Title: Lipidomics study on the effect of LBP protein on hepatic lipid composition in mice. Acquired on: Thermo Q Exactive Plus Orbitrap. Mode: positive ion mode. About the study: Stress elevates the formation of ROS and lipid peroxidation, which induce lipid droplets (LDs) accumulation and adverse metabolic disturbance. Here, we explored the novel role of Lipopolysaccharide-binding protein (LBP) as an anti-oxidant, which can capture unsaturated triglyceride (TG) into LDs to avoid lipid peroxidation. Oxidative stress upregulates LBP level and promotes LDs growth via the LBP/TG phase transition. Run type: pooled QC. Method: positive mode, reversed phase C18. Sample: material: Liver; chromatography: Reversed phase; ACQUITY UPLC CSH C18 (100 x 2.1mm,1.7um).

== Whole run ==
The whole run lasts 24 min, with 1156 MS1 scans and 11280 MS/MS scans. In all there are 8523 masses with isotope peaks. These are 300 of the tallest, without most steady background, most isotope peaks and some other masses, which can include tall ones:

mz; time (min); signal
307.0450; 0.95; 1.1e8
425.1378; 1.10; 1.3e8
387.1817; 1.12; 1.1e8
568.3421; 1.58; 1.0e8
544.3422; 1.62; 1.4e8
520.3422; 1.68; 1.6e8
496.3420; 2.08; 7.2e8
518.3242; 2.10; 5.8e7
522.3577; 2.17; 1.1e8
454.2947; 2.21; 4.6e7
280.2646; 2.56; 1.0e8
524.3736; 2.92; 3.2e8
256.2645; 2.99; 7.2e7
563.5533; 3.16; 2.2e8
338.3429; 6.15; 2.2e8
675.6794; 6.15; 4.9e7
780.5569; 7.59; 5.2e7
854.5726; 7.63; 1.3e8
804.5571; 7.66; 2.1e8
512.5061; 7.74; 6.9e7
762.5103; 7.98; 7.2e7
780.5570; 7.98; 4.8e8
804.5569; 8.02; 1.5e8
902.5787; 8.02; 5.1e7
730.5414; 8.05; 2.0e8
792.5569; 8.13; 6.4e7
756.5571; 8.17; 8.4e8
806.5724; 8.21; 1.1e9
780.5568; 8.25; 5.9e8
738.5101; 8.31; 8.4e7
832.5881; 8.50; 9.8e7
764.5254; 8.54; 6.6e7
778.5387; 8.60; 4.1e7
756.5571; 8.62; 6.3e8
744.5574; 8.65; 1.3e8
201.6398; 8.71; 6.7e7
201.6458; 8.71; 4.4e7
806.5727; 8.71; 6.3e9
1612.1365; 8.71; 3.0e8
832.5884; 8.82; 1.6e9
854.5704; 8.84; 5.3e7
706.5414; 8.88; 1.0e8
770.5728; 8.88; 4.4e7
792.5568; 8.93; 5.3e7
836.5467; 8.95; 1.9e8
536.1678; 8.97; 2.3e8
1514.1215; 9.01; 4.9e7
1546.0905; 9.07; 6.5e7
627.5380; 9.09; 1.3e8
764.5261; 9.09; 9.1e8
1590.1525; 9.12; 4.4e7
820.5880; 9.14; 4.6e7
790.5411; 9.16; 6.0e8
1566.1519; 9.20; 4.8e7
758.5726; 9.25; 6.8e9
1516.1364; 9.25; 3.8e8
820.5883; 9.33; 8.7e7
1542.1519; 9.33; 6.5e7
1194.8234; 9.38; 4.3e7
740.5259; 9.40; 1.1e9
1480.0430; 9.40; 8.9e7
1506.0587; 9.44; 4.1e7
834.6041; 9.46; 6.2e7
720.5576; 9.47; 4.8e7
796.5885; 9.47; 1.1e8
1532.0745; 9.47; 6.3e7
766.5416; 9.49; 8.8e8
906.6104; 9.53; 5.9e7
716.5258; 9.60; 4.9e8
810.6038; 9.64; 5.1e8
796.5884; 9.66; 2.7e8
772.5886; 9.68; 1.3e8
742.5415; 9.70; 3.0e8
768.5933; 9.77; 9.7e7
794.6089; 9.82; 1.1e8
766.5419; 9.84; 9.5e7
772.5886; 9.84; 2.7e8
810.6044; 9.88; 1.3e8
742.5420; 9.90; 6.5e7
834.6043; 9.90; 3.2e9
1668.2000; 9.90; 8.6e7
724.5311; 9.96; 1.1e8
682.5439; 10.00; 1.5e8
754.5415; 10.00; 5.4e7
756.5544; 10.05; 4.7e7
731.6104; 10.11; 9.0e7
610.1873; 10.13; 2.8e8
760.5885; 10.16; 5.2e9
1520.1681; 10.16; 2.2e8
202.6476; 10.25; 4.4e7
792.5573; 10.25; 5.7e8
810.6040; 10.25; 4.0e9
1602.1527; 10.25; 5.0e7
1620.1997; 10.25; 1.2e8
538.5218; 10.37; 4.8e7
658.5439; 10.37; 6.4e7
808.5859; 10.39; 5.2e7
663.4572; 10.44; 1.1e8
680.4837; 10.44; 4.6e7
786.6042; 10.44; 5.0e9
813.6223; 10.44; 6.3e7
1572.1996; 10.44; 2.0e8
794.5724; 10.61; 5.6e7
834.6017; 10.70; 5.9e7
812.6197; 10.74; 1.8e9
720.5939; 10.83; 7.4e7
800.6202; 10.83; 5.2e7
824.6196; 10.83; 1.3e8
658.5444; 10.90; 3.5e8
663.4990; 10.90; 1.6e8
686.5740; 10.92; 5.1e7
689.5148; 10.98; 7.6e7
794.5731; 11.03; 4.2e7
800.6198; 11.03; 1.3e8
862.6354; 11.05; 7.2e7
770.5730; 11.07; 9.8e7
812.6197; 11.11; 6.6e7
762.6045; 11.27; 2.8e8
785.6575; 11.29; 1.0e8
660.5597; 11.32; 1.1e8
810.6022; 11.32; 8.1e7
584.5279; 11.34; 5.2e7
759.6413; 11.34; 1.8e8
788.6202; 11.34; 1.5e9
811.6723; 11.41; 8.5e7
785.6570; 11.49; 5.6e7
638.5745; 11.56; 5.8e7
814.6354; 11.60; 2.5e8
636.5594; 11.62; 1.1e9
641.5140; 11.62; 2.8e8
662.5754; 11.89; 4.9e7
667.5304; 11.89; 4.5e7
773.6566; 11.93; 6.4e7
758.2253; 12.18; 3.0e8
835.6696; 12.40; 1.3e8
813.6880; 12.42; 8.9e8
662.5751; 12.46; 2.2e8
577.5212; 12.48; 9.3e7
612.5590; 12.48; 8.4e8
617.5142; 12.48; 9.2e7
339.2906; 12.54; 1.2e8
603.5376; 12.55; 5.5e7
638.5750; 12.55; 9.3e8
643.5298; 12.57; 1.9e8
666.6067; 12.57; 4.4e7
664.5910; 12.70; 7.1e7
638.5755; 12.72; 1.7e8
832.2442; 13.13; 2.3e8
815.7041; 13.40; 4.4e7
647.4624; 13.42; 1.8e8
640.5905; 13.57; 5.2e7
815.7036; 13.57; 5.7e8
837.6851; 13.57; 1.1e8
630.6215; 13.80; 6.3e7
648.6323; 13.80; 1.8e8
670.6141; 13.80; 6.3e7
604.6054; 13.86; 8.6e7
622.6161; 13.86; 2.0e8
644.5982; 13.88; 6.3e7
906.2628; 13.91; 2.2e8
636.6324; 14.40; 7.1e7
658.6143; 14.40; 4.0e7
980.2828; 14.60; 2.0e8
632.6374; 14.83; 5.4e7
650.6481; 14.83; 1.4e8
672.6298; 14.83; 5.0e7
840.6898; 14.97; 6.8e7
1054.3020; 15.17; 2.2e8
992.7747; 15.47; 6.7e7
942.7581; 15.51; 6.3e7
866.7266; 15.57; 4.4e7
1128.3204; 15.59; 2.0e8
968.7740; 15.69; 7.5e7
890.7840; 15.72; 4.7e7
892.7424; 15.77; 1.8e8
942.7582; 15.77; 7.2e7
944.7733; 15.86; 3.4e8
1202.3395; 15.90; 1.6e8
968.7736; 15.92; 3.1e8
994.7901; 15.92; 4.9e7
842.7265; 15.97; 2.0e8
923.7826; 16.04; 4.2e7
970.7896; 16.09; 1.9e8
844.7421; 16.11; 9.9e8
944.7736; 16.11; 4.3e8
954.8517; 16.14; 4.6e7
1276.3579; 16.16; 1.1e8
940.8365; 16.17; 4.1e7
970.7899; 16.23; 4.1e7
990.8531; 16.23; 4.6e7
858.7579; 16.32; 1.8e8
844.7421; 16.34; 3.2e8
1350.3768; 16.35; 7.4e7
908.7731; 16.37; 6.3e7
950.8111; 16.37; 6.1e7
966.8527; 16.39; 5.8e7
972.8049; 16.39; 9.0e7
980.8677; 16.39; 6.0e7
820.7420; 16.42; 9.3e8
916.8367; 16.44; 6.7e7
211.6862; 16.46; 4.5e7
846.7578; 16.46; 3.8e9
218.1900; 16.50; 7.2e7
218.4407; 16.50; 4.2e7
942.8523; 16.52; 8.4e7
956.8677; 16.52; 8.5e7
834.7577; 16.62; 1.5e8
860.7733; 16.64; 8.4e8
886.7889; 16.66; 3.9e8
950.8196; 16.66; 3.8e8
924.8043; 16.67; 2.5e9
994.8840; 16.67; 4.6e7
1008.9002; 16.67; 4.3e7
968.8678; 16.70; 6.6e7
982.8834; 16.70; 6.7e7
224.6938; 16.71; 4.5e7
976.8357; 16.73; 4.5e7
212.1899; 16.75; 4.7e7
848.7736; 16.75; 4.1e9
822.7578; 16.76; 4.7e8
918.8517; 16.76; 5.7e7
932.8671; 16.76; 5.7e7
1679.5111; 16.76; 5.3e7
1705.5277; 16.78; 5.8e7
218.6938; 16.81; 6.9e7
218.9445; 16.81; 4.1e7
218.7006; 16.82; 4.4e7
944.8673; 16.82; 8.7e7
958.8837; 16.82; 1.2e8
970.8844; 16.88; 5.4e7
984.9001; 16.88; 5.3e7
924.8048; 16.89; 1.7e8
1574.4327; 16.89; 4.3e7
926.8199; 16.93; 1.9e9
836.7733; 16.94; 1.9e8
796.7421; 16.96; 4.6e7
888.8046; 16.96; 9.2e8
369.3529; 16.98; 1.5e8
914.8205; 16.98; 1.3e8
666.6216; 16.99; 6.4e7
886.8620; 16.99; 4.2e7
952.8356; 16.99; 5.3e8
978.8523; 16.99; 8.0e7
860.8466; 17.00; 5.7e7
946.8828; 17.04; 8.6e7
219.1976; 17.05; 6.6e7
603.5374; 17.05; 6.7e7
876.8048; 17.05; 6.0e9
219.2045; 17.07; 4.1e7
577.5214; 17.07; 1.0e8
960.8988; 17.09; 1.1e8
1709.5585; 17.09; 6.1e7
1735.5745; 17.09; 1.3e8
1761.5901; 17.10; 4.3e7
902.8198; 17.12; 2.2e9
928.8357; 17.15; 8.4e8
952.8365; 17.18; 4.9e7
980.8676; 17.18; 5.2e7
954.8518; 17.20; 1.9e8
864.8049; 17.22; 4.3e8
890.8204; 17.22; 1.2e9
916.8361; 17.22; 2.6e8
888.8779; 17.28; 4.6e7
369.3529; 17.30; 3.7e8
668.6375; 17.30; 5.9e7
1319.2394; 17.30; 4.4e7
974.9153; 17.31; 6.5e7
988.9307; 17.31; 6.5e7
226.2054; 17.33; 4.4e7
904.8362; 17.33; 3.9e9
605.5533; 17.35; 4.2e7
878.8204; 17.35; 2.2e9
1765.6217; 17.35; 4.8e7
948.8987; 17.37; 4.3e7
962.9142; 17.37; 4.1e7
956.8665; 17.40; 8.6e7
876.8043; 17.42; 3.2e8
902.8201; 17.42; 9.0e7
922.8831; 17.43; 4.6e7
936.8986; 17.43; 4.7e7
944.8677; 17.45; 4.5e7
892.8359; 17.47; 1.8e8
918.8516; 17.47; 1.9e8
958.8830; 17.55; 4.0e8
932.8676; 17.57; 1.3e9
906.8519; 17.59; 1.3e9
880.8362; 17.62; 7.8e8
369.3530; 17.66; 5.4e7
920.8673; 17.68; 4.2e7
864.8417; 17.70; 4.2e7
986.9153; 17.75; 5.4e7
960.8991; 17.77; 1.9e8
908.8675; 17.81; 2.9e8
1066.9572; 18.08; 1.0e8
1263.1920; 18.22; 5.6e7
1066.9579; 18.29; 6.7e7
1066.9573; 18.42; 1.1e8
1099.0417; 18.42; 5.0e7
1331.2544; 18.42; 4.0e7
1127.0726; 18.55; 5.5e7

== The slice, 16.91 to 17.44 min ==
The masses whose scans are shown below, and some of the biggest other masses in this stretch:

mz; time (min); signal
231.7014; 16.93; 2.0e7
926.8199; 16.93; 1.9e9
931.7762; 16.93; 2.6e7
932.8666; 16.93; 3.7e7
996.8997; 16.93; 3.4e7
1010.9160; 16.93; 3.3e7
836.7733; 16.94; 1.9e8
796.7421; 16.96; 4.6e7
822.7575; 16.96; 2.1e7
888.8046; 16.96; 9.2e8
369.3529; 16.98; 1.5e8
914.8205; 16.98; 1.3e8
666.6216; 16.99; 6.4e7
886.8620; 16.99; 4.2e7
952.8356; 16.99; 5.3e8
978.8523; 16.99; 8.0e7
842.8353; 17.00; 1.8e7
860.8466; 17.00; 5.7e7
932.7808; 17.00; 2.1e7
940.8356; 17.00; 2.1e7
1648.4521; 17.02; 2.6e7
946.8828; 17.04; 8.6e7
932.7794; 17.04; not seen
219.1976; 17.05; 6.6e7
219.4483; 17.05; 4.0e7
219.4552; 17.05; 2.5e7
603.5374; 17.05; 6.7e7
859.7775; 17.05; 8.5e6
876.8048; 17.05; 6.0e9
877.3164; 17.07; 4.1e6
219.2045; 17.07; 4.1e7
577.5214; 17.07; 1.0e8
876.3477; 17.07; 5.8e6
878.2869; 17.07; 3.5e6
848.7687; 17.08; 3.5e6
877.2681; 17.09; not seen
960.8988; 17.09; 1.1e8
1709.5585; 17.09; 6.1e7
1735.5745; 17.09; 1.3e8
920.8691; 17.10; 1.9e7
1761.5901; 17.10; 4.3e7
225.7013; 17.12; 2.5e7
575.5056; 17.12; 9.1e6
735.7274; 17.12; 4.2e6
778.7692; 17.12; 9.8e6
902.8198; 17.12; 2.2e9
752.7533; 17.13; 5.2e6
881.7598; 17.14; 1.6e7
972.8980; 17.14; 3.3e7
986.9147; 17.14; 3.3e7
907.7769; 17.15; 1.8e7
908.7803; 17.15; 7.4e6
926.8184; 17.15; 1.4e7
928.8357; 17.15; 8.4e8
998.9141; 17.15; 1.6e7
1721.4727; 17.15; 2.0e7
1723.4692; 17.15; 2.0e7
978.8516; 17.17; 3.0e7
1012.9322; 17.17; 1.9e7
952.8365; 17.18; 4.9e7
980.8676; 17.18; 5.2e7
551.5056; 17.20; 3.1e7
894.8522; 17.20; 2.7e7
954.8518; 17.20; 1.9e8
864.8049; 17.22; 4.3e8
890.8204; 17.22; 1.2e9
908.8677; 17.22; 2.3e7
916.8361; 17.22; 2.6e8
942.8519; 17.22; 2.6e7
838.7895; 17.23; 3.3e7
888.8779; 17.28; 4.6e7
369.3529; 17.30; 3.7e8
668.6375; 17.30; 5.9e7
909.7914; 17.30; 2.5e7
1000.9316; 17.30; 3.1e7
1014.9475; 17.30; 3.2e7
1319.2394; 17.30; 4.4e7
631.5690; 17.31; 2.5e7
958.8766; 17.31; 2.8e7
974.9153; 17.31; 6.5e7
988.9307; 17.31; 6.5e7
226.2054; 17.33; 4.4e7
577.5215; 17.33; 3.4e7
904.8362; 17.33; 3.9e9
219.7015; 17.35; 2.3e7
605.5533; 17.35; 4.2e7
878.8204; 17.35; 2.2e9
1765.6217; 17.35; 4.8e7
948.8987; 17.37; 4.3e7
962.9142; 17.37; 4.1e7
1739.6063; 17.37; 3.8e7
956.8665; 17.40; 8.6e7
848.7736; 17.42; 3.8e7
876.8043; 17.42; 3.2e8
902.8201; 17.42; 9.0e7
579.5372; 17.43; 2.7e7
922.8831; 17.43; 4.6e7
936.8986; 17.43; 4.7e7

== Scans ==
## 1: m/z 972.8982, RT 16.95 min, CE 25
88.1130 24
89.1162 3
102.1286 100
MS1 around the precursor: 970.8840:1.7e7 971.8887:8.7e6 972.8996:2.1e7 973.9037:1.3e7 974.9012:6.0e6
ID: Ion formula probably C62H118NO6+. Confidence 0.72.

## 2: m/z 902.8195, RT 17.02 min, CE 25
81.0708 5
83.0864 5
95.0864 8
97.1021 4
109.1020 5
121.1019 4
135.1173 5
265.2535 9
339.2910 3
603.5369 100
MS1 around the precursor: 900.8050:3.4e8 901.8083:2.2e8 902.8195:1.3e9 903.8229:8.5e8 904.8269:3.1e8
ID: Level 3: TG 54:3 | C57H104O6 | [M+NH4]+.
Peak formulas, by exact mass: 81.0708 C6H9+; 83.0864 C6H11+; 95.0864 C7H11+; 97.1021 C7H13+; 109.1020 C8H13+; 135.1173 C10H15+

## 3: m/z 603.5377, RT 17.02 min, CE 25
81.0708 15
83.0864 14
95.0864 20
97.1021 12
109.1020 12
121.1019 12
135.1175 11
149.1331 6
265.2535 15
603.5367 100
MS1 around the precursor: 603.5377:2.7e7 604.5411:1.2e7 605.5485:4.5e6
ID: C39H71O4+; most likely C39H72O5 as [M+H-H2O]+. No structure assigned. Confidence 0.94.
Peak formulas, by exact mass: 81.0708 C6H9+; 83.0864 C6H11+; 95.0864 C7H11+; 97.1021 C7H13+; 109.1020 C8H13+; 135.1175 C10H15+; 149.1331 C11H17+; 603.5367 C39H71O4+ precursor

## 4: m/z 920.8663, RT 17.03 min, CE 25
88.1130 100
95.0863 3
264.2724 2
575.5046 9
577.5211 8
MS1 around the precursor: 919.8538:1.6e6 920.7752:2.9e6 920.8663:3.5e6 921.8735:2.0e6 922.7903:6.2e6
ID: Ion formula probably C58H114NO6+. A better scan would help confirm this. Confidence 0.78.

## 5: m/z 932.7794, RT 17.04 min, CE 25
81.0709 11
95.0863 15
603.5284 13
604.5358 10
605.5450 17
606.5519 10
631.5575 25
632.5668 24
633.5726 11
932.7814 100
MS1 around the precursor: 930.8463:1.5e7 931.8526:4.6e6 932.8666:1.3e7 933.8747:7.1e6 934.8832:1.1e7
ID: Ion formula probably C59H104NaO6+. What was isolated is the M+1 isotope of that ion.

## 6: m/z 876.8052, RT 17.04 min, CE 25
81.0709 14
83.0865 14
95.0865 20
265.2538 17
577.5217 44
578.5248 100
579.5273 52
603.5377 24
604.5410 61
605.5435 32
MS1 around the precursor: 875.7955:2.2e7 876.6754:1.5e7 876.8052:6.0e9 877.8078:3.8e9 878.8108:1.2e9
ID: Composition C55H106NO6+; not identified further. Confidence 0.99.
Peak formulas, by exact mass: 81.0709 C6H9+; 83.0865 C6H11+; 95.0865 C7H11+; 265.2538 C18H33O+; 577.5217 C37H69O4+; 603.5377 C39H71O4+; 605.5435 C38H71NO4+•

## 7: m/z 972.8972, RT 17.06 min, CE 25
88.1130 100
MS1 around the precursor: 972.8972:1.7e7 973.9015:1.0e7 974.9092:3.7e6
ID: Ion formula probably C62H118NO6+. A better scan would help confirm this. Confidence 0.71.

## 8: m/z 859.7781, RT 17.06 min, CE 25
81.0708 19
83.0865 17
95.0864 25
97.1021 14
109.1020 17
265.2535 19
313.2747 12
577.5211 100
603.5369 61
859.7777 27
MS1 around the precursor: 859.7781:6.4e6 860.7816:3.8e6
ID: Comes out with scan 6, and together they fit one molecule, C55H102O6, as [M+NH4]+ there and [M+H]+ here. So this ion is probably C55H103O6+.

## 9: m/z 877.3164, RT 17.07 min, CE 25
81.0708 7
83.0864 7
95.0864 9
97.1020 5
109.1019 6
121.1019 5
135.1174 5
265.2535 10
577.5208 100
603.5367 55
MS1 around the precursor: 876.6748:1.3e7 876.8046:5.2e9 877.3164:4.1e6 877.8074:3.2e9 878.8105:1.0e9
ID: By mass alone: 109.1019 C8H13+, 97.1020 C7H13+, 95.0864 C7H11+, 83.0864 C6H11+, 81.0708 C6H9+. No confident formula. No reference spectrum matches. The spectrum may be mixed.

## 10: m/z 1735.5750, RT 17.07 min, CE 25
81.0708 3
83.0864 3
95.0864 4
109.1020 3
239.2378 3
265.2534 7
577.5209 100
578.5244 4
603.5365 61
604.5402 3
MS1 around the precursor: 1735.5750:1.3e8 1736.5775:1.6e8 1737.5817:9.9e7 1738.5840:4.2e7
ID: Comes out with scan 6, and the two masses fit one molecule, C55H102O6, as [M+NH4]+ there and [2M+NH4]+ here. That would make the ion C110H208NO12+.

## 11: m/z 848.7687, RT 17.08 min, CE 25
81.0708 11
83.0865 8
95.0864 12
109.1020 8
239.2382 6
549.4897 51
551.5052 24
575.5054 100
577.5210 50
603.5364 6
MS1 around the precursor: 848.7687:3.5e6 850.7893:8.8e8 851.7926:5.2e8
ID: Composition C53H102NO6+; not identified further.

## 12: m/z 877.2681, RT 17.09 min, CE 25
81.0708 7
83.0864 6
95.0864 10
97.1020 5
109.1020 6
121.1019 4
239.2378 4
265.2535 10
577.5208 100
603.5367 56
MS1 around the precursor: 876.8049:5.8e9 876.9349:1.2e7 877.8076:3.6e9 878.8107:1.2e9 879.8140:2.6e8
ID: By mass alone: 109.1020 C8H13+, 95.0864 C7H11+, 83.0864 C6H11+, 81.0708 C6H9+. No confident formula. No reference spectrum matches.

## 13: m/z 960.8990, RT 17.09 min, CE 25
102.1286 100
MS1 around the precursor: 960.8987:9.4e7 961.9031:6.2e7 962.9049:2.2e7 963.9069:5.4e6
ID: Ion formula probably C61H118NO6+. A better scan would help confirm this. Confidence 0.80.

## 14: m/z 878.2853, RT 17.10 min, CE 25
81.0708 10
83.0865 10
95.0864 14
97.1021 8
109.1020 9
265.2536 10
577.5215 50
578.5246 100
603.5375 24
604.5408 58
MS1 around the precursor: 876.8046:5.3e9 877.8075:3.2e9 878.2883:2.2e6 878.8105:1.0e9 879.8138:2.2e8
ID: By mass alone: 109.1020 C8H13+, 97.1021 C7H13+, 95.0864 C7H11+, 83.0865 C6H11+, 81.0708 C6H9+. No confident formula. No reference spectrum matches. The spectrum may be mixed.

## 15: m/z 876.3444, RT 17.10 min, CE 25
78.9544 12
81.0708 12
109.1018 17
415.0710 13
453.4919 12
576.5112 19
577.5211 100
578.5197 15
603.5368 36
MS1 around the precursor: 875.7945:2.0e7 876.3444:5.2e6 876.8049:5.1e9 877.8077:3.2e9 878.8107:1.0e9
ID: By mass alone: 109.1018 C8H13+, 81.0708 C6H9+. No confident formula. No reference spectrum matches. The spectrum may be mixed.

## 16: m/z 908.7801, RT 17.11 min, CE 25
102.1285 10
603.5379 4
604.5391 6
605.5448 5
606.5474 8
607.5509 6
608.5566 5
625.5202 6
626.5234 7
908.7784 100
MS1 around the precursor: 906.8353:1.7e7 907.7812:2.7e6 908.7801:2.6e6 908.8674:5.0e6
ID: Composition C57H104NaO6+; not identified further. What was isolated is the M+1 isotope of that ion. The spectrum may be mixed.

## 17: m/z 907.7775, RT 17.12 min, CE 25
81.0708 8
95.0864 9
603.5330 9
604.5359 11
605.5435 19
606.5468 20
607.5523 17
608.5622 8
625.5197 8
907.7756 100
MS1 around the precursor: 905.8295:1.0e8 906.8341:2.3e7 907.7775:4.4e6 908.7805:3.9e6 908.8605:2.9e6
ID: Appears at about the same time as scan 2, and together they fit one molecule, C57H104O6, as [M+NH4]+ there and [M+Na]+ here. So this ion is probably C57H104NaO6+.

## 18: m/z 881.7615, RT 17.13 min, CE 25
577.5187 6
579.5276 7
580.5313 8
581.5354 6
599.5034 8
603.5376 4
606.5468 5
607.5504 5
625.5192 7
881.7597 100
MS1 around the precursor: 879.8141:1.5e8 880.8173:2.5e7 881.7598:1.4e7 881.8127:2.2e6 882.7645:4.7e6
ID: C55H102NaO6+; most likely C55H102O6 as [M+Na]+. No structure assigned. Confidence 0.79.
Peak formulas, by exact mass: 581.5354 C40H69O2+; 599.5034 C37H68NaO4+; 625.5192 C39H70NaO4+; 881.7597 C55H102NaO6+ precursor

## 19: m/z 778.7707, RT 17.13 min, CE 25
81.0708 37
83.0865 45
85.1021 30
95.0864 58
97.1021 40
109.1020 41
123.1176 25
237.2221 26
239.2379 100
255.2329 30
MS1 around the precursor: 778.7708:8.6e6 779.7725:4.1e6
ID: C50H100NO4+; most likely C50H96O4 as [M+NH4]+. No structure assigned. Confidence 0.79.
Peak formulas, by exact mass: 81.0708 C6H9+; 83.0865 C6H11+; 85.1021 C6H13+; 95.0864 C7H11+; 97.1021 C7H13+; 109.1020 C8H13+; 123.1176 C9H15+

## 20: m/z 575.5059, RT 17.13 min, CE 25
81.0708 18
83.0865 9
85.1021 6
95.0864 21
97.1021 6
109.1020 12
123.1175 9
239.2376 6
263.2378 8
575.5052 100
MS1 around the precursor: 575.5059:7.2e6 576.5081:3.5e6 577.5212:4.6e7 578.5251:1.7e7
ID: C37H67O4+; most likely C37H68O5 as [M+H-H2O]+. No structure assigned. Confidence 0.91.
Peak formulas, by exact mass: 81.0708 C6H9+; 83.0865 C6H11+; 85.1021 C6H13+; 95.0864 C7H11+; 97.1021 C7H13+; 109.1020 C8H13+; 123.1175 C9H15+; 575.5052 C37H67O4+ precursor

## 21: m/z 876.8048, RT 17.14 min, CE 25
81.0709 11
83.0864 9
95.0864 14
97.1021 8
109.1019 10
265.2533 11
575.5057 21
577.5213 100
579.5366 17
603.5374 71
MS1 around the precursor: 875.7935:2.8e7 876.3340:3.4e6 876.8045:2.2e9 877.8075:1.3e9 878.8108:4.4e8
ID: [M+NH4]+ of TG 52:2, C55H102O6 (rule-based lipid annotation).
Peak formulas, by exact mass: 81.0709 C6H9+; 83.0864 C6H11+; 95.0864 C7H11+; 97.1021 C7H13+; 109.1019 C8H13+; 603.5374 C39H71O4+

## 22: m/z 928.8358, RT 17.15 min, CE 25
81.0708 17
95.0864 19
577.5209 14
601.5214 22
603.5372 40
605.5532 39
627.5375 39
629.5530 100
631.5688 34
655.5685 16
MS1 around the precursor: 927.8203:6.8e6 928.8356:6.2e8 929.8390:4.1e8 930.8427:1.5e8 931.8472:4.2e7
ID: triacylglycerol; TG 56:4; C59H106O6; [M+NH4]+.
Peak formulas, by exact mass: 81.0708 C6H9+; 95.0864 C7H11+; 603.5372 C39H71O4+; 605.5532 C39H73O4+; 627.5375 C41H71O4+; 629.5530 C41H73O4+; 631.5688 C41H75O4+

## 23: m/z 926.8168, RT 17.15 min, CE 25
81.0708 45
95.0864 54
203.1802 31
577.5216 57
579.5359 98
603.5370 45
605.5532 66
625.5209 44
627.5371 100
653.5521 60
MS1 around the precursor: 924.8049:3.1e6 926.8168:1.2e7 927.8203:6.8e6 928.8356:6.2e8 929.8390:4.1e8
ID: Ion formula probably C59H106NO6+. What was isolated is the M+2 isotope of that ion. Confidence 0.89.

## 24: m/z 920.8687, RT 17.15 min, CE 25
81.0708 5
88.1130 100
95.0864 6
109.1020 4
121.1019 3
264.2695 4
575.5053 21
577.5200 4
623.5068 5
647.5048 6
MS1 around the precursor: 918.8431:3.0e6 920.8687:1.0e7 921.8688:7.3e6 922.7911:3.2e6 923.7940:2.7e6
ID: Ion formula probably C58H114NO6+. Confidence 0.80.
Peak formulas, by exact mass: 81.0708 C6H9+; 95.0864 C7H11+

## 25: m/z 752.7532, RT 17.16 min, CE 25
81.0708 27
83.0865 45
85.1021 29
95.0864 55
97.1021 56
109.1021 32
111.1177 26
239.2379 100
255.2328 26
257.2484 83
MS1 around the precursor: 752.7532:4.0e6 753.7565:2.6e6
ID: C48H98NO4+; most likely C48H94O4 as [M+NH4]+. No structure assigned. Confidence 0.75.
Peak formulas, by exact mass: 81.0708 C6H9+; 83.0865 C6H11+; 85.1021 C6H13+; 95.0864 C7H11+; 97.1021 C7H13+; 109.1021 C8H13+; 111.1177 C8H15+
Candidates for C48H94O4 [M+NH4]+, with the chance of each: 16-hexadecanoyloxyhexadecyl hexadecanoate, CCCCCCCCCCCCCCCC(=O)OCCCCCCCCCCCCCCCCOC(=O)CCCCCCCCCCCCCCC 0.18; 1,2-O,O-dihexadecanoyl-1,2-hexadecanediol, CCCCCCCCCCCCCCCC(=O)OCC(CCCCCCCCCCCCCC)OC(=O)CCCCCCCCCCCCCCC 0.09; not listed 0.73

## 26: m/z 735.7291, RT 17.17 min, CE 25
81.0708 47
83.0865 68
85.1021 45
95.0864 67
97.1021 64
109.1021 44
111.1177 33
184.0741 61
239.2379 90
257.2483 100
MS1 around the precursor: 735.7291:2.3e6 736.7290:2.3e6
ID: Appears at about the same time as scan 25, and together they fit one molecule, C48H94O4, as [M+NH4]+ there and [M+H]+ here. Without that clue: By mass alone: 111.1177 C8H15+, 109.1021 C8H13+, 97.1021 C7H13+, 95.0864 C7H11+, 85.1021 C6H13+, 83.0865 C6H11+, 81.0708 C6H9+. No confident formula. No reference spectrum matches.

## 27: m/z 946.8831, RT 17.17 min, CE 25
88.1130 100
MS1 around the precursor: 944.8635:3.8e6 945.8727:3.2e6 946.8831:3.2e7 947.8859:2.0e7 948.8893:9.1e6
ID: Ion formula probably C60H116NO6+. A better scan would help confirm this. Confidence 0.82.

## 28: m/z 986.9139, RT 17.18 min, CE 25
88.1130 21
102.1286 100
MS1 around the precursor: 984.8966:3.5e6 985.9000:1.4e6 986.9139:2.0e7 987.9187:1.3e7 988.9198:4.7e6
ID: Ion formula probably C63H120NO6+. Confidence 0.83.

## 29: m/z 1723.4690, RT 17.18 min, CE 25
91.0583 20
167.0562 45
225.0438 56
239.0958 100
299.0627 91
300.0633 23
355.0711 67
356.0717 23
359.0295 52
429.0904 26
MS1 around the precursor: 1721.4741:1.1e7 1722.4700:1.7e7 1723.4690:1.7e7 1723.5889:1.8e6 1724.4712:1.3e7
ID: Reads as siloxane background ion. Confidence 0.95.

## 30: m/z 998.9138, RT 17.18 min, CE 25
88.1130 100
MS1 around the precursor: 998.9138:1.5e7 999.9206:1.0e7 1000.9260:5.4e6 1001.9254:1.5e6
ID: Ion formula probably C64H120NO6+. A better scan would help confirm this. Confidence 0.70.

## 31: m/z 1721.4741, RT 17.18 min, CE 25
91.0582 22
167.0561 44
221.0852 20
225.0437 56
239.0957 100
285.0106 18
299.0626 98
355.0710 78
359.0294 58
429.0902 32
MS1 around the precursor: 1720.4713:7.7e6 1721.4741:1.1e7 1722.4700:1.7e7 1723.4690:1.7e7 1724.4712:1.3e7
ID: Reads as siloxane background ion. Confidence 0.95.

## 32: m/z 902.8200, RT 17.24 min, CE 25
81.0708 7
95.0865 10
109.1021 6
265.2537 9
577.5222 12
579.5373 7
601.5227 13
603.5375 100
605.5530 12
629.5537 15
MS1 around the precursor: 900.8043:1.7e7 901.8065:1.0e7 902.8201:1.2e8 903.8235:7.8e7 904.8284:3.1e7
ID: Lipid: TG 54:3 (C57H104O6, [M+NH4]+).
Peak formulas, by exact mass: 81.0708 C6H9+; 95.0865 C7H11+; 109.1021 C8H13+; 265.2537 C18H33O+; 577.5222 C37H69O4+; 579.5373 C37H71O4+; 601.5227 C39H69O4+; 603.5375 C39H71O4+; 605.5530 C39H73O4+; 629.5537 C41H73O4+

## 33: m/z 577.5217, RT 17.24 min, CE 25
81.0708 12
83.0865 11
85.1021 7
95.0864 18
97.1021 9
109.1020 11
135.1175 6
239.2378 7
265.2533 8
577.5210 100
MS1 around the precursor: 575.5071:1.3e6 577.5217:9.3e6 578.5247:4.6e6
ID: This mass peaks at the same time as that of scan 6, which has this ion among its fragments, so it may be a piece broken off in the ion source. Without that clue: Composition C37H69O4+; not identified further. Confidence 1.00. Likely class: Glycerolipids.
Peak formulas, by exact mass: 81.0708 C6H9+; 83.0865 C6H11+; 85.1021 C6H13+; 95.0864 C7H11+; 97.1021 C7H13+; 109.1020 C8H13+; 135.1175 C10H15+; 577.5210 C37H69O4+ precursor

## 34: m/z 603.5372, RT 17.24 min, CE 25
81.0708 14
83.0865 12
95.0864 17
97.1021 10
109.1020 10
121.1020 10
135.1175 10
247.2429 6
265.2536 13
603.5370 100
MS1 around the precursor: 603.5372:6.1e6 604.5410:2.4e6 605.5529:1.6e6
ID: Elutes with scan 21, which has this ion among its fragments, so it may be a piece broken off in the ion source. Going by this scan only: C39H71O4+; most likely C39H72O5 as [M+H-H2O]+. No structure assigned. Confidence 0.94.
Peak formulas, by exact mass: 81.0708 C6H9+; 83.0865 C6H11+; 95.0864 C7H11+; 97.1021 C7H13+; 109.1020 C8H13+; 135.1175 C10H15+; 603.5370 C39H71O4+ precursor

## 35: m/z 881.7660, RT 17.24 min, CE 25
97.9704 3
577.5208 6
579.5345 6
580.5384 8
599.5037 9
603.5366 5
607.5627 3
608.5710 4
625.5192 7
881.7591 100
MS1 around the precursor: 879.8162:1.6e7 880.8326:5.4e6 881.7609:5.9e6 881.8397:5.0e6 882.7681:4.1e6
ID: C55H102NaO6+; most likely C55H102O6 as [M+Na]+. No structure assigned. Confidence 0.93.
Peak formulas, by exact mass: 577.5208 C35H70NaO4+; 599.5037 C37H68NaO4+; 603.5366 C37H72NaO4+; 625.5192 C39H70NaO4+; 881.7591 C55H102NaO6+ precursor

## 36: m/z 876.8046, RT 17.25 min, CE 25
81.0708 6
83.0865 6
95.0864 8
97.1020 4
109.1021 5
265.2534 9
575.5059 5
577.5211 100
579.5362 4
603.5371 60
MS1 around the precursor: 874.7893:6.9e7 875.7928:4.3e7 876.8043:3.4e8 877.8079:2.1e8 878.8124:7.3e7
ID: Lipid: TG 52:2 (C55H102O6, [M+NH4]+). Sum composition; the individual chains are not resolved.
Peak formulas, by exact mass: 81.0708 C6H9+; 83.0865 C6H11+; 95.0864 C7H11+; 97.1020 C7H13+; 109.1021 C8H13+; 575.5059 C37H67O4+

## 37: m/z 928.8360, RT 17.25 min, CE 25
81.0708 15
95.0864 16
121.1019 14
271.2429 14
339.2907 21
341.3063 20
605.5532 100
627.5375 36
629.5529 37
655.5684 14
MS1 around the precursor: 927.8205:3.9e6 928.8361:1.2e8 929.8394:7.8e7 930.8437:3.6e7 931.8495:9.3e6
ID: Lipid: TG 56:4 (C59H106O6, [M+NH4]+).
Peak formulas, by exact mass: 81.0708 C6H9+; 95.0864 C7H11+; 605.5532 C39H73O4+; 627.5375 C41H71O4+

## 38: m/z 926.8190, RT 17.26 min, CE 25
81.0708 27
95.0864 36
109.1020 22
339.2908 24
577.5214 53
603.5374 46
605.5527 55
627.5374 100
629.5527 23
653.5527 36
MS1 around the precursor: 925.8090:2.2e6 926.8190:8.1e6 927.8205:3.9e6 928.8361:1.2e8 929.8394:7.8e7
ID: Lipid: TG 56:5 (C59H104O6, [M+NH4]+).
Peak formulas, by exact mass: 81.0708 C6H9+; 95.0864 C7H11+; 109.1020 C8H13+; 339.2908 C21H39O3+; 603.5374 C39H71O4+; 627.5374 C41H71O4+

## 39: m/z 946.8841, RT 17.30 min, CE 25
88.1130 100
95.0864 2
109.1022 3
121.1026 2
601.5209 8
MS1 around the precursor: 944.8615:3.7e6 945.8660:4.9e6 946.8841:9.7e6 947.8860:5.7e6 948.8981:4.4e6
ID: Ion formula probably C60H116NO6+. A better scan would help confirm this. Confidence 0.82.

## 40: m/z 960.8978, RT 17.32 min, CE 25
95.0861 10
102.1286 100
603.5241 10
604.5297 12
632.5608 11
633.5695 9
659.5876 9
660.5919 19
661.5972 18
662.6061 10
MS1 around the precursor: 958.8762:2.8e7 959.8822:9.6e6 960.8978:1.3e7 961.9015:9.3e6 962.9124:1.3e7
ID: Ion formula probably C61H118NO6+. Confidence 0.51.
Peak formulas, by exact mass: 95.0861 C7H11+

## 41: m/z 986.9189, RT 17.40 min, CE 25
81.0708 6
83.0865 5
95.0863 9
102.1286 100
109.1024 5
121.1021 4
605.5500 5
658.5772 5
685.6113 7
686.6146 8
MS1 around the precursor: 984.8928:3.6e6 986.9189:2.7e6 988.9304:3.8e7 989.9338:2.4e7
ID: Composition C63H120NO6+; not identified further. A better scan would help confirm this. Confidence 0.95.
Peak formulas, by exact mass: 81.0708 C6H9+; 83.0865 C6H11+; 95.0863 C7H11+; 109.1024 C8H13+; 686.6146 C44H80NO4+

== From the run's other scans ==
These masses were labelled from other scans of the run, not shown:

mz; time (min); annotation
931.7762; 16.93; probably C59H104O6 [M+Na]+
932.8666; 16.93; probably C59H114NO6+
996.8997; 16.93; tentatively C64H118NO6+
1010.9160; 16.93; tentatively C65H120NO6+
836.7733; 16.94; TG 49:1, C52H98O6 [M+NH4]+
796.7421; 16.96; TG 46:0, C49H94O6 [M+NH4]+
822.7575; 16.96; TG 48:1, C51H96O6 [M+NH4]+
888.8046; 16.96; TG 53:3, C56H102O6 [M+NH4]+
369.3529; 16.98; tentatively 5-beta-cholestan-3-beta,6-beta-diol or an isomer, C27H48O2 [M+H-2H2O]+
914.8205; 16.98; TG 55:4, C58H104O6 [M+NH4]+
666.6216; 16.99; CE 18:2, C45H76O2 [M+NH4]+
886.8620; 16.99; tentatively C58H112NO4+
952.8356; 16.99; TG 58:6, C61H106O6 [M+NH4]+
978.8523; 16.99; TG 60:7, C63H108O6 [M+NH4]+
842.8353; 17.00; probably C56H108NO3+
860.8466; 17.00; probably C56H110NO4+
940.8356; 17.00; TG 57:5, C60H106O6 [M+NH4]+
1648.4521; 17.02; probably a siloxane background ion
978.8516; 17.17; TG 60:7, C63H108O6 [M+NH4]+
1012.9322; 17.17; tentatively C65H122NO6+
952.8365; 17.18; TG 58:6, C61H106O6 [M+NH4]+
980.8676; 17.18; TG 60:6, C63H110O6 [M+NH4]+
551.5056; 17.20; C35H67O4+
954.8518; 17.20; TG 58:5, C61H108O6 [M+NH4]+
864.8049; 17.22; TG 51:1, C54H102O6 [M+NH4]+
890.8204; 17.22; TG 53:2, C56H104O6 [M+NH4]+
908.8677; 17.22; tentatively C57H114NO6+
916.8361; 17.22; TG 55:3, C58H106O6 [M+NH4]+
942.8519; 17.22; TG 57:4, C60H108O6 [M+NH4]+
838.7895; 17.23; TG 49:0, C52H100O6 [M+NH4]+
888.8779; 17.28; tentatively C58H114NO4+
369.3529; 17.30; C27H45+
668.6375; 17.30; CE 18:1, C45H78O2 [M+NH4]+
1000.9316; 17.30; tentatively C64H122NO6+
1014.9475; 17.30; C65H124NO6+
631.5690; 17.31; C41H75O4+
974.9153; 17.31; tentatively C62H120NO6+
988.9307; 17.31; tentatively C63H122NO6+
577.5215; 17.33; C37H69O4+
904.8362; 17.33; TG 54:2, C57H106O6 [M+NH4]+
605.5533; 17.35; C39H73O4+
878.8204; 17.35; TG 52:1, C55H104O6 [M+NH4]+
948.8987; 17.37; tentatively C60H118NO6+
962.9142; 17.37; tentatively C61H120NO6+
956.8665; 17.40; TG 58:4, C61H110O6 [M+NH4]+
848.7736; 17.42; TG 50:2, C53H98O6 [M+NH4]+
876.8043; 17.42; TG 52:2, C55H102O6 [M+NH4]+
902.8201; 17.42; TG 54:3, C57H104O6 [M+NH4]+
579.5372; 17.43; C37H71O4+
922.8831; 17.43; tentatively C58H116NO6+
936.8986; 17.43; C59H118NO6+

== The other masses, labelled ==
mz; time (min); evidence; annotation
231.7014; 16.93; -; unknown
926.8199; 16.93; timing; probably [M+NH4]+ of the molecule that gives 931.7762 (C59H104O6)
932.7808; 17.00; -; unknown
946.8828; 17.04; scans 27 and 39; tentatively C60H116NO6+
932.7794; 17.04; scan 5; perhaps an isotope peak of C59H104NaO6+ (not in the survey scan, so doubtful)
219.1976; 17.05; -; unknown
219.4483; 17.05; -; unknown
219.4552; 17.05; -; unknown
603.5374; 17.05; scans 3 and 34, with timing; C39H71O4+, probably an in-source fragment of the molecule that gives 876.8048 (TG 52:2)
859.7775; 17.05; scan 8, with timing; probably [M+H]+ of the molecule that gives 876.8048 (TG 52:2)
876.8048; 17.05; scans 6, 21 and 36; TG 52:2, C55H102O6 [M+NH4]+
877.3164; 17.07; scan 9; unknown
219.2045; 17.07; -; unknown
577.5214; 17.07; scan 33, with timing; C37H69O4+, probably an in-source fragment of the molecule that gives 876.8048 (TG 52:2)
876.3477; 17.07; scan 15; unknown
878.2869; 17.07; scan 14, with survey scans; probably an isotope peak of 877.2888
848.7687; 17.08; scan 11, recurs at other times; probably C53H102NO6+ (perhaps background, or a peak's tail)
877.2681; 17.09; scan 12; unknown
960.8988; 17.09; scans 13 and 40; tentatively C61H118NO6+
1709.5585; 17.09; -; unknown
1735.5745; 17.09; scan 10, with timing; probably [2M+NH4]+ of the molecule that gives 876.8048 (TG 52:2)
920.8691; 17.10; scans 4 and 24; tentatively C58H114NO6+
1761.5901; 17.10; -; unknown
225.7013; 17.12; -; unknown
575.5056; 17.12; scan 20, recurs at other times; probably C37H68O5 [M+H-H2O]+ (perhaps background, or a peak's tail)
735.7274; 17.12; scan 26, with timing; probably [M+H]+ of the molecule that gives 752.7533 (C48H94O4)
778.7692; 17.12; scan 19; probably C50H96O4 [M+NH4]+
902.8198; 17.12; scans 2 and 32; TG 54:3, C57H104O6 [M+NH4]+
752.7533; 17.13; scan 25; probably C48H94O4 [M+NH4]+
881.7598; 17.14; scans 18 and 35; probably C55H102O6 [M+Na]+
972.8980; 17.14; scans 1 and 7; tentatively C62H118NO6+
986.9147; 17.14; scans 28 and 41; tentatively C63H120NO6+
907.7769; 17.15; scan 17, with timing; probably [M+Na]+ of the molecule that gives 902.8198 (TG 54:3)
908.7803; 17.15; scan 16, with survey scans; probably an isotope peak of 907.7769
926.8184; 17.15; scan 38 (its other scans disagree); TG 56:5, C59H104O6 [M+NH4]+
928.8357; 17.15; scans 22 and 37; TG 56:4, C59H106O6 [M+NH4]+
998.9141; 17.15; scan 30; tentatively C64H120NO6+
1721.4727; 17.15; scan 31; probably a siloxane background ion
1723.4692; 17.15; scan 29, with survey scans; probably an isotope peak of 1721.4727
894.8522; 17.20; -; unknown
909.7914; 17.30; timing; probably [M+Na]+ of the molecule that gives 904.8362 (TG 54:2)
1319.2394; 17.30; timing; probably [2M+NH4]+ of the molecule that gives 668.6375 (CE 18:1)
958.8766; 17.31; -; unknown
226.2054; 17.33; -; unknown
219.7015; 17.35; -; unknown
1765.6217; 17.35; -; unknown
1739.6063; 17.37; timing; probably [2M+NH4]+ of the molecule that gives 878.8204 (TG 52:1)

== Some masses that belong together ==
- At 16.93 min, 2 masses probably come from one molecule, C59H104O6: 931.7762 [M+Na]+ and 926.8199 [M+NH4]+.
- At 17.05 min, 5 masses probably come from one molecule, TG 52:2 (C55H102O6): 876.8048 [M+NH4]+, 859.7775 [M+H]+, 1735.5745 [2M+NH4]+, 577.5214 fragment and 603.5374 fragment.
- At 17.12 min, 2 masses probably come from one molecule, TG 54:3 (C57H104O6): 902.8198 [M+NH4]+ and 907.7769 [M+Na]+.
- At 17.13 min, 2 masses probably come from one molecule, C48H94O4: 752.7533 [M+NH4]+ and 735.7274 [M+H]+.
- At 17.30 min, 2 masses probably come from one molecule, CE 18:1 (C45H78O2): 668.6375 [M+NH4]+ and 1319.2394 [2M+NH4]+.
- At 17.33 min, 2 masses probably come from one molecule, TG 54:2 (C57H106O6): 904.8362 [M+NH4]+ and 909.7914 [M+Na]+.
- At 17.35 min, 2 masses probably come from one molecule, TG 52:1 (C55H104O6): 878.8204 [M+NH4]+ and 1739.6063 [2M+NH4]+.